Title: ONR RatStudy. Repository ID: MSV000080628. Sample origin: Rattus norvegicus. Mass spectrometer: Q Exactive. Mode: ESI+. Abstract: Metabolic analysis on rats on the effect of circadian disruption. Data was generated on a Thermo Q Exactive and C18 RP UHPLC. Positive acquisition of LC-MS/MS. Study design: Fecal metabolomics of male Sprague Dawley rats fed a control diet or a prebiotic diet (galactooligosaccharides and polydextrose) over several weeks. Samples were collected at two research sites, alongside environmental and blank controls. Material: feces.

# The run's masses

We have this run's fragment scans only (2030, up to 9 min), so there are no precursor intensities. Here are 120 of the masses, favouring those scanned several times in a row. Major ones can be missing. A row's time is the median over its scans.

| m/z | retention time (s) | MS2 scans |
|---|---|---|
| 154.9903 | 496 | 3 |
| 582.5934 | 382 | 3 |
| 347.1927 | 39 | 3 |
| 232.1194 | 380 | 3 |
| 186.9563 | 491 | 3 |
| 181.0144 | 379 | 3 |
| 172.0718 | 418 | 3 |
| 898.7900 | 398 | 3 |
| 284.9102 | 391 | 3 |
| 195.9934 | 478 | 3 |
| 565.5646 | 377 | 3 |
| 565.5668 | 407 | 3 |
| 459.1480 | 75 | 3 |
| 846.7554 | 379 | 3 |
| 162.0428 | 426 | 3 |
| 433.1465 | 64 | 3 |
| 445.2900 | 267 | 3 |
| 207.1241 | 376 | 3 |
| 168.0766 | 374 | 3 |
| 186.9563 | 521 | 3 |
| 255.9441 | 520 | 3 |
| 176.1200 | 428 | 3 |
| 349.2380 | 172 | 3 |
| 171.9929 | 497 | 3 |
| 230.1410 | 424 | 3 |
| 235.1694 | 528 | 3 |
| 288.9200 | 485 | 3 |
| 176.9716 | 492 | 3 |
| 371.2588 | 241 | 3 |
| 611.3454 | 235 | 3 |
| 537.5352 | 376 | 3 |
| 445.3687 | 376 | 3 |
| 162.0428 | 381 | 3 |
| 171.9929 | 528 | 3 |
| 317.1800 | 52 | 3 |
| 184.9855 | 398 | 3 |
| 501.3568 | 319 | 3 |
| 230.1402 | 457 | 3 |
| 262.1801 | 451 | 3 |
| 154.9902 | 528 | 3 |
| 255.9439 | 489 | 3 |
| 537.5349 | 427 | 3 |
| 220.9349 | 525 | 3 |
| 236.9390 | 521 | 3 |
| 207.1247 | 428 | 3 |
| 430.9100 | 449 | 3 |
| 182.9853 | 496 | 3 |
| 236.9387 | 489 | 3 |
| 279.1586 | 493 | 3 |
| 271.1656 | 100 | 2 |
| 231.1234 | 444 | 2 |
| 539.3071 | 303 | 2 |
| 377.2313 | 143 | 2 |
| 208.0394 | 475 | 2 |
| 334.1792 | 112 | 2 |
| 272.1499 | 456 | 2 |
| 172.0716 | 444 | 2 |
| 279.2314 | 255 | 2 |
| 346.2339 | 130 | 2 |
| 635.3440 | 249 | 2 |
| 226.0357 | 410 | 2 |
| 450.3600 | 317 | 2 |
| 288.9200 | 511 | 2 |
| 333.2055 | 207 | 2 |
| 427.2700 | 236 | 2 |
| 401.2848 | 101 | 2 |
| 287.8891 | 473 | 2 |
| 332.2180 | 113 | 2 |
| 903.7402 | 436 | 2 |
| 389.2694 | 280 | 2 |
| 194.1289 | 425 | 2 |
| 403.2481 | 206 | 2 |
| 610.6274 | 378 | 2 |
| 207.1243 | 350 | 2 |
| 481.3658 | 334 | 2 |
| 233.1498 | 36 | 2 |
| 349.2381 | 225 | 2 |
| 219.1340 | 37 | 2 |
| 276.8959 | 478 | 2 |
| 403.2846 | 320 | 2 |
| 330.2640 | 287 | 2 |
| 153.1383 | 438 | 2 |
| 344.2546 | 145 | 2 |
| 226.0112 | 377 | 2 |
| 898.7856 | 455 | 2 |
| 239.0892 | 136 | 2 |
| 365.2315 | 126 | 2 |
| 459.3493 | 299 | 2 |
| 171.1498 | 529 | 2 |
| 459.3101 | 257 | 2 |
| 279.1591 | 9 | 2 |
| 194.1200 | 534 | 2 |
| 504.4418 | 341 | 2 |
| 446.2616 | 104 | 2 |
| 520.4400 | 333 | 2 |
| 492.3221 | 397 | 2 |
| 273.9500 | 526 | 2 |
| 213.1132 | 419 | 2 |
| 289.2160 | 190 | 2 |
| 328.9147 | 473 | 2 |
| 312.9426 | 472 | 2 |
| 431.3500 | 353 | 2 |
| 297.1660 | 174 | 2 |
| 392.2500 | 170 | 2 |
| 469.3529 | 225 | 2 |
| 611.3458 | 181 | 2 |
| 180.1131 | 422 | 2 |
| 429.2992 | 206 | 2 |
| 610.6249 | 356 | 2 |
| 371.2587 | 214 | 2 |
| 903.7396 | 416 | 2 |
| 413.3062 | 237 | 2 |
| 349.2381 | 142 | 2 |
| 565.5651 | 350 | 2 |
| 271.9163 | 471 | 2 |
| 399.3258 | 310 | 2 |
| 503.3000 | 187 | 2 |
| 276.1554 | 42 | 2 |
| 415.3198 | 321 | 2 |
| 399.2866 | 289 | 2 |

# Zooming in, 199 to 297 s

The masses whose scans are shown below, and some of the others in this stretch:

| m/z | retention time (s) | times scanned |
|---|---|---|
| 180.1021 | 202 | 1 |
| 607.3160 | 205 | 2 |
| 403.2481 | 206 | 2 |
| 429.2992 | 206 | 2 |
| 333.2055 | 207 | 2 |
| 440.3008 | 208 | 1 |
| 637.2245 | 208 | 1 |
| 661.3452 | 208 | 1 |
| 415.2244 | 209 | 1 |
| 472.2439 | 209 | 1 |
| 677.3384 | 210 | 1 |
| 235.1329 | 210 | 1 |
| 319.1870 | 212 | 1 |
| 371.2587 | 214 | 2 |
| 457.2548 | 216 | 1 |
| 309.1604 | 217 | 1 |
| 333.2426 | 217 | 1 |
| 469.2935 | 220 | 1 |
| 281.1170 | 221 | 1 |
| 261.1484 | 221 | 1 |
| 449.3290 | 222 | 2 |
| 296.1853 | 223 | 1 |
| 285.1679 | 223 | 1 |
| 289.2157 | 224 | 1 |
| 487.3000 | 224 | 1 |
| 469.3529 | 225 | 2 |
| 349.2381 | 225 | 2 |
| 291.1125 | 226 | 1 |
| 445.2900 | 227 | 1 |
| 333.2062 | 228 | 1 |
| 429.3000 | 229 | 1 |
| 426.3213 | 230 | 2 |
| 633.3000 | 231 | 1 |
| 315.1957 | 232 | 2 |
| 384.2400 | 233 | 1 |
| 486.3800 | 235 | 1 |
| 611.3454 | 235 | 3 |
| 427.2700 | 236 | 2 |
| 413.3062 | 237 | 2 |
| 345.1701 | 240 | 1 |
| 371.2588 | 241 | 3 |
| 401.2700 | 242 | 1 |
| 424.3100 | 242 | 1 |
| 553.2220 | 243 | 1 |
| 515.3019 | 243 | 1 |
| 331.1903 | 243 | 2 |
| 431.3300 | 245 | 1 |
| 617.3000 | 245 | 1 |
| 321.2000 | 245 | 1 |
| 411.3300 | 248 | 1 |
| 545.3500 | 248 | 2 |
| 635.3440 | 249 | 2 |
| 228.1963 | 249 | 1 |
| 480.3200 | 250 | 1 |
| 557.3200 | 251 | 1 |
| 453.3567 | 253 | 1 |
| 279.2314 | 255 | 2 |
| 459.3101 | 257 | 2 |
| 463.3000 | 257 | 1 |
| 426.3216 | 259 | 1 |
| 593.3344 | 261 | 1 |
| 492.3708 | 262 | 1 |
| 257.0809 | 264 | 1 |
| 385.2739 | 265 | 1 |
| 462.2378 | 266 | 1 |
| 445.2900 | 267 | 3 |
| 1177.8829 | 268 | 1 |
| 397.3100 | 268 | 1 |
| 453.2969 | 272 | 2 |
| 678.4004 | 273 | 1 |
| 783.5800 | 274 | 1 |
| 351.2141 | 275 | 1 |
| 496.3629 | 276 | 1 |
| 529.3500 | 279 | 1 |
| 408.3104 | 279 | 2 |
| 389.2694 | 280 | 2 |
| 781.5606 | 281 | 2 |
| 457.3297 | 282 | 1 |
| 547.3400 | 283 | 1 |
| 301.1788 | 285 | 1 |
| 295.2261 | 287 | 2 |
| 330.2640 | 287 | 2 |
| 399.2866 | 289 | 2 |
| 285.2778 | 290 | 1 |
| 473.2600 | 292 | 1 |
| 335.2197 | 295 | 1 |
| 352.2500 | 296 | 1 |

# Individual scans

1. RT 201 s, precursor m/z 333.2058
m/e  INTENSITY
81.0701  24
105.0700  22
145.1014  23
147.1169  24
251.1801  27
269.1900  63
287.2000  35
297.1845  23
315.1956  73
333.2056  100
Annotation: The ion is C20H29O4+.
Annotated peaks:
  81.0701 = C6H9+
  105.0700 = C8H9+
  145.1014 = C11H13+
  147.1169 = C11H15+
  251.1801 = C19H23+
  269.1900 = C19H25O+
  287.2000 = C19H27O2+
  297.1845 = C20H25O2+
  315.1956 = C20H27O3+
  333.2056 = C20H29O4+ precursor

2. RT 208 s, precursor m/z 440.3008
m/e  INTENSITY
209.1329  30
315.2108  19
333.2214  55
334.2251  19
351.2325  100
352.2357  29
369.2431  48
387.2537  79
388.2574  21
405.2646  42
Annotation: C24H42NO6+; most likely C24H38O6 as [M+NH4]+. No structure assigned.
Annotated peaks:
  209.1329 = C16H17+
  351.2325 = C24H31O2+
  369.2431 = C24H33O3+
  387.2537 = C24H35O4+
  405.2646 = C24H37O5+
Chance of each structure for C24H38O6 [M+NH4]+:
  15% CC(CCC(=O)O)C1CCC2C3C(=O)C(O)C4CC(O)CCC4(C)C3CC(O)C12C
  11% CC(CCC(=O)O)C1CCC2C3C(O)CC4CC(O)CCC4(C)C3C(=O)C(O)C12C
  5% CC(CCC(=O)O)C1CCC2C3C(O)CC4CC(=O)C(O)CC4(C)C3CC(O)C12C
  69% none of these

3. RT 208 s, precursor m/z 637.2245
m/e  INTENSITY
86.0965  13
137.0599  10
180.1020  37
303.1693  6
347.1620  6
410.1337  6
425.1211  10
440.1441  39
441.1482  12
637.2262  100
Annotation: Fragments with one fitting formula: 86.0965 C5H12N+. Candidate ion formulas, none certain: C29H37N2O14+ 0.16.

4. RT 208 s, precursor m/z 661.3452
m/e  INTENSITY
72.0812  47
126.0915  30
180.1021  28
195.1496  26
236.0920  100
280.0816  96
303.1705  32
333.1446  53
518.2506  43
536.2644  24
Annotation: Best ion formula, uncertain: C33H49N4O10+. A better scan would help confirm this.
Annotated peaks:
  72.0812 = C4H10N+
  126.0915 = C7H12NO+
  180.1021 = C10H14NO2+
  195.1496 = C11H19N2O+
  236.0920 = C12H14NO4+
  280.0816 = C13H14NO6+
  303.1705 = C17H23N2O3+
  333.1446 = C17H21N2O5+
  518.2506 = C26H36N3O8+

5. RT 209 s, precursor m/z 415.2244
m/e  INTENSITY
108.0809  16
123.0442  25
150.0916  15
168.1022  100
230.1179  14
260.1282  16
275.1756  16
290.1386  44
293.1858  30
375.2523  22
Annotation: Best ion formula, uncertain: C23H31N2O5+.
Annotated peaks:
  108.0809 = C7H10N+
  123.0442 = C7H7O2+
  150.0916 = C9H12NO+
  168.1022 = C9H14NO2+
  230.1179 = C14H16NO2+
  260.1282 = C15H18NO3+
  275.1756 = C16H23N2O2+
  290.1386 = C16H20NO4+
  293.1858 = C16H25N2O3+

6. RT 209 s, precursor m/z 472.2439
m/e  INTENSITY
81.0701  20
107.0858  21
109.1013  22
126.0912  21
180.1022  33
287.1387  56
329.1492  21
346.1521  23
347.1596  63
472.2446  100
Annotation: Best ion formula, uncertain: C25H34N3O6+.
Annotated peaks:
  81.0701 = C6H9+
  107.0858 = C8H11+
  109.1013 = C8H13+
  126.0912 = C7H12NO+
  180.1022 = C10H14NO2+
  287.1387 = C16H19N2O3+
  329.1492 = C18H21N2O4+
  346.1521 = C18H22N2O5+•
  347.1596 = C18H23N2O5+
  472.2446 = C25H34N3O6+ precursor

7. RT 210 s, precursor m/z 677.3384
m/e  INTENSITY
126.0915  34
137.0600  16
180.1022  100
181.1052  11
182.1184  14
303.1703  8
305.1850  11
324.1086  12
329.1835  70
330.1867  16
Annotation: Unknown.

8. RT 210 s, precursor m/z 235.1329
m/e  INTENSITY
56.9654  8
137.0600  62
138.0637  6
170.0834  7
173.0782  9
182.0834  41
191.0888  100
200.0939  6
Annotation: C14H19O3+; most likely C14H18O3 as [M+H]+. No structure assigned. Much of the strong signal is not assigned to this ion.

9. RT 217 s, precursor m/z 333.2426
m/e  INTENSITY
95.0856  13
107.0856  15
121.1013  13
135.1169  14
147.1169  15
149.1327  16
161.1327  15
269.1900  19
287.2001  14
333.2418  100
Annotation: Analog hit: FA 20:5 ethyl ester | [M+H]+ | delta +1.9793 | +O -CH2. Formula C21H32O3, [M+H]+. The link is tentative.
Annotated peaks:
  95.0856 = C7H11+
  107.0856 = C8H11+
  121.1013 = C9H13+
  135.1169 = C10H15+
  147.1169 = C11H15+
  149.1327 = C11H17+
  161.1327 = C12H17+
  269.1900 = C19H25O+
  287.2001 = C19H27O2+
  333.2418 = C21H33O3+ precursor

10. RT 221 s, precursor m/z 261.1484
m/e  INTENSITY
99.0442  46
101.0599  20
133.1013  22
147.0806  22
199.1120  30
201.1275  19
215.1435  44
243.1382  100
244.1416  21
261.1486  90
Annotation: The ion is C16H21O3+.
Annotated peaks:
  99.0442 = C5H7O2+
  101.0599 = C5H9O2+
  133.1013 = C10H13+
  147.0806 = C10H11O+
  199.1120 = C14H15O+
  201.1275 = C14H17O+
  215.1435 = C15H19O+
  243.1382 = C16H19O2+
  261.1486 = C16H21O3+ precursor

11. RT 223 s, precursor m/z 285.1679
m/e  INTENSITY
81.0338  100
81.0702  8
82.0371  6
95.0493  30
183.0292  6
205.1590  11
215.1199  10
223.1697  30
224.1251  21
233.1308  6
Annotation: Fragments with one fitting formula: 81.0702 C6H9+.

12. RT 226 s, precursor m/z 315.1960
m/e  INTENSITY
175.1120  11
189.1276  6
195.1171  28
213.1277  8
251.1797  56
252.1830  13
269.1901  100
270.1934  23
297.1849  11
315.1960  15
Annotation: The ion is C20H27O3+.
Annotated peaks:
  175.1120 = C12H15O+
  189.1276 = C13H17O+
  195.1171 = C15H15+
  213.1277 = C15H17O+
  251.1797 = C19H23+
  269.1901 = C19H25O+
  297.1849 = C20H25O2+
  315.1960 = C20H27O3+ precursor

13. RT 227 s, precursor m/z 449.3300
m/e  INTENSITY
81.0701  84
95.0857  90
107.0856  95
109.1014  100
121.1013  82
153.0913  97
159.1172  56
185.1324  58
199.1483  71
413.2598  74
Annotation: The ion is C27H45O5+. Class: Steroids and steroid derivatives.
Annotated peaks:
  81.0701 = C6H9+
  95.0857 = C7H11+
  107.0856 = C8H11+
  109.1014 = C8H13+
  121.1013 = C9H13+
  153.0913 = C9H13O2+
  159.1172 = C12H15+
  185.1324 = C14H17+
  199.1483 = C15H19+

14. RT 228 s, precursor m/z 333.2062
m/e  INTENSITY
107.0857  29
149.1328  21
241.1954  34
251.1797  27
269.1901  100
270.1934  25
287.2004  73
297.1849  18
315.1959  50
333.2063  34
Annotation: C20H29O4+; most likely C20H28O4 as [M+H]+. No structure assigned.
Annotated peaks:
  107.0857 = C8H11+
  149.1328 = C11H17+
  241.1954 = C18H25+
  251.1797 = C19H23+
  269.1901 = C19H25O+
  287.2004 = C19H27O2+
  297.1849 = C20H25O2+
  315.1959 = C20H27O3+
  333.2063 = C20H29O4+ precursor
Chance of each structure for C20H28O4 [M+H]+:
  26% pinusolidic acid, C=C1CCC2C(C)(C(=O)O)CCCC2(C)C1CCC1=CCOC1=O
  7% CC1CCC2C3(C)CCCC2(OC3=O)C1(C)CCC1=CC(=O)OC1
  67% none of these

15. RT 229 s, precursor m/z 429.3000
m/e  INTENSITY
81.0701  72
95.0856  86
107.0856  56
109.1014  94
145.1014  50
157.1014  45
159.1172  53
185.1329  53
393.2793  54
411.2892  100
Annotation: The ion is C27H41O4+.
Annotated peaks:
  81.0701 = C6H9+
  95.0856 = C7H11+
  107.0856 = C8H11+
  109.1014 = C8H13+
  145.1014 = C11H13+
  157.1014 = C12H13+
  159.1172 = C12H15+
  185.1329 = C14H17+
  393.2793 = C27H37O2+
  411.2892 = C27H39O3+

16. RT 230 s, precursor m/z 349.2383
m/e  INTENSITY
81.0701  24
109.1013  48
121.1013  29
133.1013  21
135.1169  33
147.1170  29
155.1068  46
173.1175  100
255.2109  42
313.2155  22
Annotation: C21H33O4+; most likely C21H32O4 as [M+H]+. No structure assigned.
Annotated peaks:
  81.0701 = C6H9+
  109.1013 = C8H13+
  121.1013 = C9H13+
  133.1013 = C10H13+
  135.1169 = C10H15+
  147.1170 = C11H15+
  155.1068 = C9H15O2+
  173.1175 = C9H17O3+
  255.2109 = C19H27+
  313.2155 = C21H29O2+
Chance of each structure for C21H32O4 [M+H]+:
  20% Alfadolone, CC12CC(=O)C3C(CCC4CC(O)CCC43C)C1CCC2C(=O)CO
  3% CC12CCC(OC=O)CC1CCC1C2CCC2(C)C(C(=O)O)CCC12
  3% CC12CCC(OCC(=O)O)C=C1CCC1C2CCC2(C)C(O)CCC12
  74% none of these

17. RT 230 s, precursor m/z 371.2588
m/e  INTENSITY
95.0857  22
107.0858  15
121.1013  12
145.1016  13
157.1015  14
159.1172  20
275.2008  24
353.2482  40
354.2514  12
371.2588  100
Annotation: Level 3: related to the [M+H-2H2O]+ ion of 3a,4b,7a-trihydroxy-5b-cholanoic acid, CC(CCC(=O)O)C1CCC2C3C(O)CC4C(O)C(O)CCC4(C)C3CCC12C, with -H2 (-2.0157 Da). Ion formula C24H35O3+. The scaffold is a hypothesis.
Annotated peaks:
  95.0857 = C7H11+
  107.0858 = C8H11+
  121.1013 = C9H13+
  145.1016 = C11H13+
  157.1015 = C12H13+
  159.1172 = C12H15+
  353.2482 = C24H33O2+
  371.2588 = C24H35O3+ precursor

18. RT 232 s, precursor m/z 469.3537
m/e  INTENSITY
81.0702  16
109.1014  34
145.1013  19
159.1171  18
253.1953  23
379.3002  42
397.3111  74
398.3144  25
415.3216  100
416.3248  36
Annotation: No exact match. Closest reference: 5beta-Bufol, CC(CCCC(C)(O)CO)C1CCC2C3C(O)CC4CC(O)CCC4(C)C3CC(O)C12C ([M+H]+ 453.3575), shifted by +15.9949 (+O). Formula C27H48O6, [M+H]+. The link is tentative.
Annotated peaks:
  109.1014 = C8H13+
  145.1013 = C11H13+
  159.1171 = C12H15+
  253.1953 = C19H25+
  379.3002 = C27H39O+
  397.3111 = C27H41O2+
  415.3216 = C27H43O3+

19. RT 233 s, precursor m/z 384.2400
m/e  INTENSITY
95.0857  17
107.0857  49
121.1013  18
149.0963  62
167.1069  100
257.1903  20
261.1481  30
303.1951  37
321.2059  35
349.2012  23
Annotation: C20H34NO6+; most likely C20H30O6 as [M+NH4]+. No structure assigned.
Annotated peaks:
  95.0857 = C7H11+
  107.0857 = C8H11+
  121.1013 = C9H13+
  149.0963 = C10H13O+
  167.1069 = C10H15O2+
  257.1903 = C18H25O+
  303.1951 = C19H27O3+
  321.2059 = C19H29O4+
  349.2012 = C20H29O5+

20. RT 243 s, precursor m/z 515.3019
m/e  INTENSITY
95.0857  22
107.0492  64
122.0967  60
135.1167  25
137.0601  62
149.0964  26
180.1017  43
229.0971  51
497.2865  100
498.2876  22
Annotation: Fragments with one fitting formula: 135.1167 C10H15+, 122.0967 C8H12N+, 95.0857 C7H11+.

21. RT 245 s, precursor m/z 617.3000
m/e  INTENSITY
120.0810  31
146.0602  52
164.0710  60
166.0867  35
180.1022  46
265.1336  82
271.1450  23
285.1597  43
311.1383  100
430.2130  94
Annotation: C34H41N4O7+; most likely C34H40N4O7 as [M+H]+. No structure assigned.
Annotated peaks:
  120.0810 = C8H10N+
  146.0602 = C9H8NO+
  164.0710 = C9H10NO2+
  166.0867 = C9H12NO2+
  180.1022 = C10H14NO2+
  265.1336 = C17H17N2O+
  271.1450 = C16H19N2O2+
  285.1597 = C17H21N2O2+
  311.1383 = C18H19N2O3+
  430.2130 = C26H28N3O3+
Chance of each structure for C34H40N4O7 [M+H]+:
  11% C=CC1=C(C)C(Cc2[nH]c(C3c4[nH]c(Cc5[nH]c(C=O)c(C)c5CC)c(C)c4C(O)C3C(=O)O)c(CCC(=O)O)c2C)NC1=O (in silico)
  89% none of these

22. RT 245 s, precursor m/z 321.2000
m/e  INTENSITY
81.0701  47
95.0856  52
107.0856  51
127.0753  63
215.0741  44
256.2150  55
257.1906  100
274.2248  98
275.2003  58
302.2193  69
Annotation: Fragments with one fitting formula: 107.0856 C8H11+, 95.0856 C7H11+, 81.0701 C6H9+.

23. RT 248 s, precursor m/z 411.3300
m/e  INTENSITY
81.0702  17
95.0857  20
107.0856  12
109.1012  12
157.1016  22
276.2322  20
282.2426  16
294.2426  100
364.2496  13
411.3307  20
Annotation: Fragments with one fitting formula: 157.1016 C12H13+, 109.1012 C8H13+, 107.0856 C8H11+, 95.0857 C7H11+, 81.0702 C6H9+.

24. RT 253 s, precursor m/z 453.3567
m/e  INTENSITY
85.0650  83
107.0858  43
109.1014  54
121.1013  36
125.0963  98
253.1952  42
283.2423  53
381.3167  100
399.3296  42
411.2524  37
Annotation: C27H48O5, [M+H]+: 5beta-Bufol or an isomer (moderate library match). C(CCC(C)C1CCC2C3C(O)CC4CC(O)CCC4(C)C3CC(O)C12C)C(C)(O)CO The spectrum does not separate it from CC(CO)C(O)CCC(C)C1CCC2C3C(O)CC4CC(O)CCC4(C)C3CC(O)C12C.
Annotated peaks:
  107.0858 = C8H11+
  109.1014 = C8H13+
  121.1013 = C9H13+
  381.3167 = C27H41O+

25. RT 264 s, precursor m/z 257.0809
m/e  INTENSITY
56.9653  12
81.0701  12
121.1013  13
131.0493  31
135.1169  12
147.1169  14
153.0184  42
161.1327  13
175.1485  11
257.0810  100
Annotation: [M+H]+ of C15H12O4; probably Pinocembrin, O=C1CC(c2ccccc2)Oc2cc(O)cc(O)c21 or a near isomer.

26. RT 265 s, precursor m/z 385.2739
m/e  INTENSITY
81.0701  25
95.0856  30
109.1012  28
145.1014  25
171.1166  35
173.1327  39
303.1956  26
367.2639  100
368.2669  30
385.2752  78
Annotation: Level 3: related to the [M+H-2H2O]+ ion of Muricholic acid, CC(CCC(=O)O)C1CCC2C3C(O)C(O)C4CC(O)CCC4(C)C3CCC12C, with +C (+12.0000 Da). Ion formula C25H37O3+. The scaffold is a hypothesis.
Annotated peaks:
  81.0701 = C6H9+
  95.0856 = C7H11+
  109.1012 = C8H13+
  145.1014 = C11H13+
  171.1166 = C13H15+
  173.1327 = C13H17+
  367.2639 = C25H35O2+
  385.2752 = C25H37O3+ precursor

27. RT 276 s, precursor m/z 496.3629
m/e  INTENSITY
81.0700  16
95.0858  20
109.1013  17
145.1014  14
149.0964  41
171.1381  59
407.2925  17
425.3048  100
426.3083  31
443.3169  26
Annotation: C28H50NO6+; most likely C28H46O6 as [M+NH4]+. No structure assigned.
Annotated peaks:
  81.0700 = C6H9+
  95.0858 = C7H11+
  109.1013 = C8H13+
  145.1014 = C11H13+
  149.0964 = C10H13O+
  171.1381 = C10H19O2+
  407.2925 = C28H39O2+
  425.3048 = C28H41O3+
  443.3169 = C28H43O4+
Chance of each structure for C28H46O6 [M+NH4]+:
  14% CC(CC=CC(CO)CC(=O)O)C1CCC2C3C(O)CC4CC(O)CCC4(C)C3CC(O)C12C
  6% CCC1C(O)C2C(CC(O)C3(C)C(C(C)CC4(C(=O)O)CC4O)CCC23)C2(C)CCC(O)CC12
  80% none of these

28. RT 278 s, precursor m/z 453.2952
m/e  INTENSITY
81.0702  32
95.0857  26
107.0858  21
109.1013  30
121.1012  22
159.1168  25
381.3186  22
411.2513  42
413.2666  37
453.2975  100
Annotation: Best ion formula, uncertain: C27H42NaO4+. Another ion of the same compound would help confirm this.
Annotated peaks:
  81.0702 = C6H9+
  95.0857 = C7H11+
  107.0858 = C8H11+
  109.1013 = C8H13+
  121.1012 = C9H13+
  159.1168 = C12H15+
  411.2513 = C24H36NaO4+
  453.2975 = C27H42NaO4+ precursor

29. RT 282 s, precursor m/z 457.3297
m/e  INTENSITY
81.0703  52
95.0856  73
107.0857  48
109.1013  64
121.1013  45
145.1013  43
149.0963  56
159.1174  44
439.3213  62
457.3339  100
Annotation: Level 3: related to the [M+H]+ ion of 9-acetyl-17-hydroxy-10,14-dimethyl-20-oxahexacyclo[11.9.0.0<2,10>.0<4,9>.0<14, 19>.0<19,21>]docosane, CC(=O)C12CCCCC1CC1C3CC4OC45CC(O)CCC5(C)C3CCC12C, with +C4H6O (+70.0419 Da). Ion C29H45O4+, neutral C29H44O4. Treat the relationship as a lead only.
Annotated peaks:
  81.0703 = C6H9+
  95.0856 = C7H11+
  107.0857 = C8H11+
  109.1013 = C8H13+
  121.1013 = C9H13+
  145.1013 = C11H13+
  149.0963 = C10H13O+
  159.1174 = C12H15+
  439.3213 = C29H43O3+
  457.3339 = C29H45O4+ precursor

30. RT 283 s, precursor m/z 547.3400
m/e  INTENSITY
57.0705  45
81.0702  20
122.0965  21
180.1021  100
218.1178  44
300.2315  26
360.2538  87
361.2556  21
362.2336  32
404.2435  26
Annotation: Best ion formula, uncertain: C30H47N2O7+.
Annotated peaks:
  57.0705 = C4H9+
  81.0702 = C6H9+
  122.0965 = C8H12N+
  180.1021 = C10H14NO2+
  218.1178 = C13H16NO2+
  300.2315 = C20H30NO+
  360.2538 = C22H34NO3+
  362.2336 = C21H32NO4+
  404.2435 = C23H34NO5+

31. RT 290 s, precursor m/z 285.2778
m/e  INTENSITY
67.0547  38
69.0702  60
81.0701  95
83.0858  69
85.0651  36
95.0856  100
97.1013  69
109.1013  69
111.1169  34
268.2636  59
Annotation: The ion is C18H37O2+.
Annotated peaks:
  67.0547 = C5H7+
  69.0702 = C5H9+
  81.0701 = C6H9+
  83.0858 = C6H11+
  85.0651 = C5H9O+
  95.0856 = C7H11+
  97.1013 = C7H13+
  109.1013 = C8H13+
  111.1169 = C8H15+

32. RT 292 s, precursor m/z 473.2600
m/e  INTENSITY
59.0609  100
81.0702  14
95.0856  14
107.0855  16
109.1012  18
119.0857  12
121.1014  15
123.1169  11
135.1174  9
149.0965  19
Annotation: Fragments with one fitting formula: 135.1174 C10H15+, 123.1169 C9H15+, 121.1014 C9H13+, 119.0857 C9H11+, 109.1012 C8H13+, 107.0855 C8H11+, 95.0856 C7H11+, 81.0702 C6H9+, 59.0609 C2H7N2+.

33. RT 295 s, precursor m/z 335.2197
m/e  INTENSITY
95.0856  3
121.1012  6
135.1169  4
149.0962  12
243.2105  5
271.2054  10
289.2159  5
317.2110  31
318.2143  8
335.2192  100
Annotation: C20H30O4, [M+H]+: C=CC1(C)CC(O)C2(CCC3C(C)(C(=O)O)CCCC3(C)C2=O)C1 or an isomer (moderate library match).
Annotated peaks:
  121.1012 = C9H13+
  135.1169 = C10H15+
  149.0962 = C10H13O+
  243.2105 = C18H27+
  271.2054 = C19H27O+
  289.2159 = C19H29O2+
  317.2110 = C20H29O3+
  335.2192 = C20H31O4+ precursor

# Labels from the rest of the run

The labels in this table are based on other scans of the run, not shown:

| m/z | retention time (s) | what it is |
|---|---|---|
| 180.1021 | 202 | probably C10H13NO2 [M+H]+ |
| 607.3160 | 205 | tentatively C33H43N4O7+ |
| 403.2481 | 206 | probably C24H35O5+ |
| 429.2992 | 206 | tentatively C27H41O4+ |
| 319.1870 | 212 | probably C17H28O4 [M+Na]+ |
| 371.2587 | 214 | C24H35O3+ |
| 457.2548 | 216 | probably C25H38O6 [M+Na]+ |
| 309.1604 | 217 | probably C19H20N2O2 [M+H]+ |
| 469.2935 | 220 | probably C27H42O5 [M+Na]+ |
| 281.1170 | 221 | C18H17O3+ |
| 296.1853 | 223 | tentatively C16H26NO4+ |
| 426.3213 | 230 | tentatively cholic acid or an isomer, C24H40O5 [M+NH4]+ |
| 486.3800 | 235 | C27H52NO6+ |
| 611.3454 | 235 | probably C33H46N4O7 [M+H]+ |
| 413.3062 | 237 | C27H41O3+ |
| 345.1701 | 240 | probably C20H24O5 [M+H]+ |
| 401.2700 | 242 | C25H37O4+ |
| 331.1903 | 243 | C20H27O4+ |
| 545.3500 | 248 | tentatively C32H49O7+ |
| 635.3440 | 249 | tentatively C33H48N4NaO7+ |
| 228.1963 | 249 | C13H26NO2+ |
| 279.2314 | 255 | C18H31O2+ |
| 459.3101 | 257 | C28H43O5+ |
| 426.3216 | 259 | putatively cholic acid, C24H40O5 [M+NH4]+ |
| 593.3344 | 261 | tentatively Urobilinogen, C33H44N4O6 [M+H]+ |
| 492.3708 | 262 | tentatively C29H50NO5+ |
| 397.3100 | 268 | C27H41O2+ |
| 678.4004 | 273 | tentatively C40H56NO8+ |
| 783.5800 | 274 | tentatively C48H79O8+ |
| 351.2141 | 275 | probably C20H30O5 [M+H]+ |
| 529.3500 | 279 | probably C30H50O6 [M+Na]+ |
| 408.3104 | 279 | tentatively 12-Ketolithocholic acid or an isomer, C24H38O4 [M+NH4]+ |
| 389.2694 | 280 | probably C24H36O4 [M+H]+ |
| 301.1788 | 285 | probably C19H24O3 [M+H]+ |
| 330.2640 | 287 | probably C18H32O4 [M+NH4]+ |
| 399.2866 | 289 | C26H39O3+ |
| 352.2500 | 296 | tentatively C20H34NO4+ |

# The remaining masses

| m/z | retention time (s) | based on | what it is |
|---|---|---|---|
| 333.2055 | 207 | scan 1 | C20H29O4+ |
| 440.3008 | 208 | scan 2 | probably C24H38O6 [M+NH4]+ |
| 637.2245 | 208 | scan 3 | unlabelled |
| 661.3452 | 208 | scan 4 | tentatively C33H49N4O10+ |
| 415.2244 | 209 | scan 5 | tentatively C23H31N2O5+ |
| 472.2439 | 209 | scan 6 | tentatively C25H34N3O6+ |
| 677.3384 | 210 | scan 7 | unlabelled |
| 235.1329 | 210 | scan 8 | probably C14H18O3 [M+H]+ (the spectrum may be mixed) |
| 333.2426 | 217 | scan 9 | probably C21H32O3 [M+H]+ |
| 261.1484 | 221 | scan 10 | C16H21O3+ |
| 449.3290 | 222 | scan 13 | C27H45O5+ |
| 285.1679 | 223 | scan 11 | unlabelled |
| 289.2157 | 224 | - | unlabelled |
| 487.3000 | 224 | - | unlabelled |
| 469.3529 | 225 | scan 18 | probably C27H48O6 [M+H]+ |
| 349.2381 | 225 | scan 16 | probably C21H32O4 [M+H]+ |
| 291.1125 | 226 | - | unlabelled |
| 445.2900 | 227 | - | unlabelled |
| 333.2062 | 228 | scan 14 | probably C20H28O4 [M+H]+ |
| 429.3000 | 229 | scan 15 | C27H41O4+ |
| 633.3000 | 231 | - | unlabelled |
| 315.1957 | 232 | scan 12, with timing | probably [M+H-H2O]+ of the molecule that gives 333.2062 (C20H28O4) |
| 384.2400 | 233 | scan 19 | probably C20H30O6 [M+NH4]+ |
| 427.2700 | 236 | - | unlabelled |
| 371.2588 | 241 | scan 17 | C24H35O3+ |
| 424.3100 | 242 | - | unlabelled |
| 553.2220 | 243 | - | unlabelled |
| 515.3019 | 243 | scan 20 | unlabelled |
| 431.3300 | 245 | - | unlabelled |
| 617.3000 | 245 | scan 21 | probably C34H40N4O7 [M+H]+ |
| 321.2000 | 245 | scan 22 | unlabelled |
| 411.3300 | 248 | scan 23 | unlabelled |
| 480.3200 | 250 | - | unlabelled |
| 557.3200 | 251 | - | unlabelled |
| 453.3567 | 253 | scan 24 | tentatively 5beta-Bufol or an isomer, C27H48O5 [M+H]+ |
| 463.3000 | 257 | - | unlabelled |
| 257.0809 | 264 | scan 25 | likely Pinocembrin or an isomer, C15H12O4 [M+H]+ |
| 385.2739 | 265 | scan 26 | C25H37O3+ |
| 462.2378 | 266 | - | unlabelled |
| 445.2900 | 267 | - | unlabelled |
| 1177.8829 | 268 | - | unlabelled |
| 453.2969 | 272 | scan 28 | tentatively C27H42NaO4+ |
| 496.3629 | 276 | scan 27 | probably C28H46O6 [M+NH4]+ |
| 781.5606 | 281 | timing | probably [2M+H]+ of the molecule that gives 408.3104 (tentatively 12-Ketolithocholic acid or an isomer) |
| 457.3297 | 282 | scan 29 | probably C29H44O4 [M+H]+ |
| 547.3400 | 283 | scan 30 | tentatively C30H47N2O7+ |
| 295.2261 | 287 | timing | probably [M+H-H2O]+ of the molecule that gives 330.2640 (C18H32O4) |
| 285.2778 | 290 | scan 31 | C18H37O2+ |
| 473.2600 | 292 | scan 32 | unlabelled |
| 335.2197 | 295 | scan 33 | tentatively C=CC1(C)CC(O)C2(CCC3C(C)(C(=O)O)CCCC3(C)C2=O)C1 or an isomer, C20H30O4 [M+H]+ |

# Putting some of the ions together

- At 228 s, 2 masses probably come from one molecule, C20H28O4: 333.2062 [M+H]+ and 315.1957 [M+H-H2O]+.
- At 279 s, 2 masses probably come from one molecule, tentatively 12-Ketolithocholic acid or an isomer (C24H38O4): 408.3104 [M+NH4]+ and 781.5606 [2M+H]+.
- At 287 s, 2 masses probably come from one molecule, C18H32O4: 330.2640 [M+NH4]+ and 295.2261 [M+H-H2O]+.